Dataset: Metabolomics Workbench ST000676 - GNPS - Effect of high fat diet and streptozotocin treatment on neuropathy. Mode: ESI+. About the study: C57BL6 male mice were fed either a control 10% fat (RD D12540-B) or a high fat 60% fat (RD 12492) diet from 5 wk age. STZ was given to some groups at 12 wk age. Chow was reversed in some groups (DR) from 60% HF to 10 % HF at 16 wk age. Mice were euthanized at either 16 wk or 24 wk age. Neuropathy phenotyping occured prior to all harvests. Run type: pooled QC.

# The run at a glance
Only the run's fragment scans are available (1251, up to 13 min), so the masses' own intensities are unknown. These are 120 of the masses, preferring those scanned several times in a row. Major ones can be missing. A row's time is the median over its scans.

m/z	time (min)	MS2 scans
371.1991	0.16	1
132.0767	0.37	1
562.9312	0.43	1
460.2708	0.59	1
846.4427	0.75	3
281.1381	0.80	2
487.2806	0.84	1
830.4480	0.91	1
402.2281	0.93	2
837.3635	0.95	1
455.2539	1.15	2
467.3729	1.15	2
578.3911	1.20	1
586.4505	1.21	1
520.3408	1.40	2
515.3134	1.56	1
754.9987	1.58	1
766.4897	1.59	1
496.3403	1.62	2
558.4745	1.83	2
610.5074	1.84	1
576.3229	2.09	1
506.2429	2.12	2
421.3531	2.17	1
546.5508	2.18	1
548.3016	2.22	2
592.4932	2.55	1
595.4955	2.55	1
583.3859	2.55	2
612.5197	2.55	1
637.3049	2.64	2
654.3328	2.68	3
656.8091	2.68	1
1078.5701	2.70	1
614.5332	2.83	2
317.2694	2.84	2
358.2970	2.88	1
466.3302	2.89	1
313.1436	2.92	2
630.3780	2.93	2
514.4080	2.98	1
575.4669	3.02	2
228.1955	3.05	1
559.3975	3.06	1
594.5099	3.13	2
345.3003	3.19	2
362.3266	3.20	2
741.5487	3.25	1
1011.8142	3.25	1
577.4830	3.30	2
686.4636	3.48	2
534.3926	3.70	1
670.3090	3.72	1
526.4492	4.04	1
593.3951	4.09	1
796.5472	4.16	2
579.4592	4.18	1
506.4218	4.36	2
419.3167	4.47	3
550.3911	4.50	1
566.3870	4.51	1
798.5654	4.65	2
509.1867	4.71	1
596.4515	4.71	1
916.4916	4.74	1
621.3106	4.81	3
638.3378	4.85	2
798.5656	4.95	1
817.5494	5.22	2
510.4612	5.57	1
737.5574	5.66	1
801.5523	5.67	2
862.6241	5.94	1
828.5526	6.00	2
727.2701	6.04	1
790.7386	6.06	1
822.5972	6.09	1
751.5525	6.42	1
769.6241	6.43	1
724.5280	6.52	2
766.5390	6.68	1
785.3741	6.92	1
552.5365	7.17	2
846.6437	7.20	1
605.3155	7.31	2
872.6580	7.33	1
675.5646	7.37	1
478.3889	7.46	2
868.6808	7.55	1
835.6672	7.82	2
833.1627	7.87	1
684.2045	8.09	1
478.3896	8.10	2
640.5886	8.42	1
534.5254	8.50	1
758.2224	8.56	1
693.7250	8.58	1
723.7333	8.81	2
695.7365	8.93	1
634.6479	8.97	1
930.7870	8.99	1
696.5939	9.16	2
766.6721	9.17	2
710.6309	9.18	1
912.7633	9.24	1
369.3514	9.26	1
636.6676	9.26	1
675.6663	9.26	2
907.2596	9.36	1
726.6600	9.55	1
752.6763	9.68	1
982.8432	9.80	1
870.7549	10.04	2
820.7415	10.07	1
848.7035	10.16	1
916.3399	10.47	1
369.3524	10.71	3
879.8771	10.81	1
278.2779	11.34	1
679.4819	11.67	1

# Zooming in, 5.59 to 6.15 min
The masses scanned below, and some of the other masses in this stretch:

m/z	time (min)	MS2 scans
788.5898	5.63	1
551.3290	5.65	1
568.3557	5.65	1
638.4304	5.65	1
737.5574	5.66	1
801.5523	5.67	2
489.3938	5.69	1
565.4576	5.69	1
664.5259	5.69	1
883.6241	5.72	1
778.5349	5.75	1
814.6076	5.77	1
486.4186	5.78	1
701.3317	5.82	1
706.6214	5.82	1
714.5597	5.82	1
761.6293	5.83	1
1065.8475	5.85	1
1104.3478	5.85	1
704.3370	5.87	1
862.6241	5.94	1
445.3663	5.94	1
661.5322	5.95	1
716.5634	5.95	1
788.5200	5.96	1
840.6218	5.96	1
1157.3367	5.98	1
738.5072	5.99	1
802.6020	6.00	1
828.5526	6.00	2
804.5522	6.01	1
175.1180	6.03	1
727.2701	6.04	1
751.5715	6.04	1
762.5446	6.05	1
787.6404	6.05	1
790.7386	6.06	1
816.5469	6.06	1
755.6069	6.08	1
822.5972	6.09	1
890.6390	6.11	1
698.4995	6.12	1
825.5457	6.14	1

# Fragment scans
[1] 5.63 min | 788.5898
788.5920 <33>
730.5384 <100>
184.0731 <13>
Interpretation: Ion formula probably C42H83N3O8P+.
Structure candidates for C42H82N3O8P [M+H]+, most likely first:
- 0.14 CCCCCCCCCCCCCCCC(=O)OCC(COP(=O)([O-])OCC[N+](C)(C)C)OC(=O)CCCCCCCCCCCCC1(CCCC)N=N1
- 0.05 CCCCCCCCCCCCCCCCCC(=O)OCC(COP(=O)([O-])OCC[N+](C)(C)C)OC(=O)CCCCCCCCCCC1(CCCC)N=N1
- 0.03 CCCCCCCCCCCCCCCCCC(=O)OCC(COP(=O)([O-])OCC[N+](C)(C)C)OC(=O)CCCCC1(CCCCCCCCCC)N=N1
- 0.78 other

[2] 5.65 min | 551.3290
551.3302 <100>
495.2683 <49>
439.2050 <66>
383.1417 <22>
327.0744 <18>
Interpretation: Losses from the precursor: C4H8 to 495.2683. Assigned product ions: 495.2683 C30H40O4P+, 439.2050 C26H32O4P+, 383.1417 C22H24O4P+. C34H48O4P+; most likely C34H47O4P as [M+H]+. No structure assigned.
Structure candidates for C34H47O4P [M+H]+, most likely first:
- 0.54 bis(2,4-ditert-butylphenyl) phenyl phosphate, CC(C)(C)c1ccc(OP(=O)(Oc2ccccc2)Oc2ccc(C(C)(C)C)cc2C(C)(C)C)c(C(C)(C)C)c1
- 0.46 other

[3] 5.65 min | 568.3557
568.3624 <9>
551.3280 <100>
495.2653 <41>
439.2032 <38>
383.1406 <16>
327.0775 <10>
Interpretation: Appears at about the same time as scan 2, and together they fit one molecule, C34H47O4P, as [M+H]+ there and [M+NH4]+ here. So this ion is probably C34H51NO4P+.
Structure candidates for C34H47O4P [M+NH4]+, most likely first:
- 0.22 bis(2,4-ditert-butylphenyl) phenyl phosphate, CC(C)(C)c1ccc(OP(=O)(Oc2ccccc2)Oc2ccc(C(C)(C)C)cc2C(C)(C)C)c(C(C)(C)C)c1
- 0.12 CC(C)(C)c1ccc(OP(=O)(Oc2ccc(C(C)(C)C)cc2)Oc2ccc(C(C)(C)C)cc2C(C)(C)C)cc1 (in silico)
- 0.66 other

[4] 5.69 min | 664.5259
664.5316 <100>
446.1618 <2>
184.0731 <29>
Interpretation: C36H75NO7P+; most likely C36H74NO7P as [M+H]+. No structure assigned. Likely class: Glycerophospholipids.

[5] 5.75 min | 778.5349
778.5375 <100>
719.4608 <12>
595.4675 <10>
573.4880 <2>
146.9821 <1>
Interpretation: Losses from the precursor: C3H9N to 719.4608. Peaks explained: 719.4608 C39H69NaO8P+, 146.9821 C2H5NaO4P+. Ion formula probably C42H78NNaO8P+.

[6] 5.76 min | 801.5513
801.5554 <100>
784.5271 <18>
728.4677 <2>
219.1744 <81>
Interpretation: Losses from the precursor: NH3 to 784.5271. Assigned ions: 784.5271 C48H70N3O6+, 219.1744 C15H23O+. [M+NH4]+ of C48H69N3O6; best candidate, uncertain: Irganox 3114, CC(C)(C)c1cc(Cn2c(=O)n(Cc3cc(C(C)(C)C)c(O)c(C(C)(C)C)c3)c(=O)n(Cc3cc(C(C)(C)C)c(O)c(C(C)(C)C)c3)c2=O)cc(C(C)(C)C)c1O. Likely class: Benzene and substituted derivatives.
Structure candidates for C48H69N3O6 [M+NH4]+, most likely first:
- 0.65 Irganox 3114, CC(C)(C)c1cc(Cn2c(=O)n(Cc3cc(C(C)(C)C)c(O)c(C(C)(C)C)c3)c(=O)n(Cc3cc(C(C)(C)C)c(O)c(C(C)(C)C)c3)c2=O)cc(C(C)(C)C)c1O
- 0.35 other

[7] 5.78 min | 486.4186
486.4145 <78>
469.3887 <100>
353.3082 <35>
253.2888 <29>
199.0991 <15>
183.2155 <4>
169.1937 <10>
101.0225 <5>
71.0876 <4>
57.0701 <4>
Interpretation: Ion formula probably C28H56NO5+. This scan alone may not settle the call.

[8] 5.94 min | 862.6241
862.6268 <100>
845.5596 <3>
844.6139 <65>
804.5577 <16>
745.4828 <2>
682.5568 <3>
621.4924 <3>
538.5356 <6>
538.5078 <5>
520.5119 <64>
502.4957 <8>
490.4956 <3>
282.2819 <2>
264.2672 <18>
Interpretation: Losses from the precursor: H2O to 844.6139. Fragment formulas: 844.6139 C46H86NO12+, 520.5119 C34H66NO2+, 502.4957 C34H64NO+, 264.2672 C18H34N+. Tentatively the lipid Hex2Cer 34:1;O2 (C46H87NO13, [M+H]+).

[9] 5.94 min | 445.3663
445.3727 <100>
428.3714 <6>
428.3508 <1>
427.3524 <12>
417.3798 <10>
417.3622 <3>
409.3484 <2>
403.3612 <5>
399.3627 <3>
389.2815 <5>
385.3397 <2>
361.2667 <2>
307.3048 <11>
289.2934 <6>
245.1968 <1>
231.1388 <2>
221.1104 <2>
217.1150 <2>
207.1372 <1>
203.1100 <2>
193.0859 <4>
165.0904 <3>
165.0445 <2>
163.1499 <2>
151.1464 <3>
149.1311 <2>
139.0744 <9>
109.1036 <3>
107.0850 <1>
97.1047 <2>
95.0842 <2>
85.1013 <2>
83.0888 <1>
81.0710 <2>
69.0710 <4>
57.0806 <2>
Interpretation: Low-mass fragments fit 107.0850 C8H11+, 85.1013 C6H13+.

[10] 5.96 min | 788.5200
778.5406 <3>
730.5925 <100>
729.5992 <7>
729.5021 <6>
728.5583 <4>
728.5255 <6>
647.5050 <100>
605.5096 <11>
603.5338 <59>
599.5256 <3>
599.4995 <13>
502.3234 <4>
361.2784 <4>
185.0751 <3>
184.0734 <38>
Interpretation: Fragment formulas: 603.5338 C39H71O4+, 184.0734 C5H15NO4P+. Ion formula probably C45H75NO8P+. Likely class: Glycerophospholipids.

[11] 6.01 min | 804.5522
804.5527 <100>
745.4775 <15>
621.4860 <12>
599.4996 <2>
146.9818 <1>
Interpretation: Losses from the precursor: C3H9N to 745.4775. C44H80NNaO8P+; most likely C44H80NO8P as [M+Na]+. No structure assigned. Likely class: Glycerophospholipids.

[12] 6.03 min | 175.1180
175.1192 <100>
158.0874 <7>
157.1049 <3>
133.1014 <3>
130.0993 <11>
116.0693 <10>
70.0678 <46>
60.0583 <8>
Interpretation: Ion formula probably C6H15N4O2+. This scan alone may not settle the call.

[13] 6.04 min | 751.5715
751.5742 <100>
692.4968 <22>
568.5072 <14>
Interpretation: Losses from the precursor: C3H9N to 692.4968. [M+Na]+ of SM 36:2;O2, C41H81N2O6P.

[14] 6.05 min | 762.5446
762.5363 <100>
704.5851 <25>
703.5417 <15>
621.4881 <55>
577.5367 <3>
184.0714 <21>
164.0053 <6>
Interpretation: Ion formula probably C42H78NNaO7P+. Another ion of the same compound would help confirm this.

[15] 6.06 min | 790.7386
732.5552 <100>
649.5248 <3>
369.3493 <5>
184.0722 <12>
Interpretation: Ion formula probably C54H96NO2+. Some main peaks are unassigned, so the spectrum may be mixed.

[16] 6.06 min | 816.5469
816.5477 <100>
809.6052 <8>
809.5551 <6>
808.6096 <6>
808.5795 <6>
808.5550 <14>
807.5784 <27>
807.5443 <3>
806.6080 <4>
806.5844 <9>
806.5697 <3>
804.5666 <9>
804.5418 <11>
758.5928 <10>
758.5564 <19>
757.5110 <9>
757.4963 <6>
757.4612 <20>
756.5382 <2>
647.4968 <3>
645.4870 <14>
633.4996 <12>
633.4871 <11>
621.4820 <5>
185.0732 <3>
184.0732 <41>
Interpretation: Ion formula probably C45H80NNaO8P+. This scan alone may not settle the call.

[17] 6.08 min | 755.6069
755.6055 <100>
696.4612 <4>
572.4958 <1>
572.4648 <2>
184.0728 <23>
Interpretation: C43H84N2O6P+; most likely C43H83N2O6P as [M+H]+. No structure assigned. Likely class: Sphingolipids.

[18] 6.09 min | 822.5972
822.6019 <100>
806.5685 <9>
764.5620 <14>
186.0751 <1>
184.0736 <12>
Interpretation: Ion formula probably C47H85NO8P+.

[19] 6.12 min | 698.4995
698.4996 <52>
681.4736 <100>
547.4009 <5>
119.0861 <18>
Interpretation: Losses from the precursor: NH3 to 681.4736. Ion formula probably C42H68NO7+.
Structure candidates for C42H64O7 [M+NH4]+, most likely first:
- 0.14 CCCCCCCCCCCCCCCCCC(=O)OCC(O)C1OC(c2ccc(C)c(C)c2)OC2COC(c3ccc(C)c(C)c3)OC21
- 0.86 other

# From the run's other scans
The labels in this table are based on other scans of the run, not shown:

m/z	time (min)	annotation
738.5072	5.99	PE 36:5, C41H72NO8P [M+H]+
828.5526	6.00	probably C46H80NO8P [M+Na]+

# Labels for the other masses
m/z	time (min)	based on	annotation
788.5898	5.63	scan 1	tentatively C42H83N3O8P+
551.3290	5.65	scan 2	probably C34H47O4P [M+H]+
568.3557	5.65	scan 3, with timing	probably [M+NH4]+ of the molecule that gives 551.3290 (C34H47O4P)
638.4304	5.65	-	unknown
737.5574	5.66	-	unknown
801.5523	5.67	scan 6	tentatively Irganox 3114, C48H69N3O6 [M+NH4]+, usually a lab contaminant
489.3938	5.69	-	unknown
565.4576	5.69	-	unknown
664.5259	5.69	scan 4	probably C36H74NO7P [M+H]+
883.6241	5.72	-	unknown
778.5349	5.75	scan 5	tentatively C42H78NNaO8P+
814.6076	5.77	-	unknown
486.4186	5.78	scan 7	tentatively C28H56NO5+
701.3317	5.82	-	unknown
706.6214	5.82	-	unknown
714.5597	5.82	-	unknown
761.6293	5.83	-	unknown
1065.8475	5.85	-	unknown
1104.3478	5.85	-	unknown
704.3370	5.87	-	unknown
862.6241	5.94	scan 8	tentatively Hex2Cer 34:1;O2, C46H87NO13 [M+H]+
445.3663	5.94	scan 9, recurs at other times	unknown (perhaps background, or a peak's tail)
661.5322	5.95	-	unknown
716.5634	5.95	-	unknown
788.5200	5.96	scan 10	tentatively C45H75NO8P+
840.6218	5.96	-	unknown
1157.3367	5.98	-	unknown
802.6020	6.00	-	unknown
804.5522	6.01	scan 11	probably C44H80NO8P [M+Na]+
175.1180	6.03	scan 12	tentatively C6H15N4O2+
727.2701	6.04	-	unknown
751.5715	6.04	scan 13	SM 36:2;O2, C41H81N2O6P [M+Na]+
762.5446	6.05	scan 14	tentatively C42H78NNaO7P+
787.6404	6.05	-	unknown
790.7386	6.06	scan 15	tentatively C54H96NO2+ (the spectrum may be mixed)
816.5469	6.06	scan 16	tentatively C45H80NNaO8P+
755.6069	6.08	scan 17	probably C43H83N2O6P [M+H]+
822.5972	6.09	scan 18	tentatively C47H85NO8P+
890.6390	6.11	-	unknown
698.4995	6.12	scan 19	tentatively C42H68NO7+
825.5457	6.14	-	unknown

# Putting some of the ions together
- At 5.65 min, 2 masses probably come from one molecule, C34H47O4P: 551.3290 [M+H]+ and 568.3557 [M+NH4]+.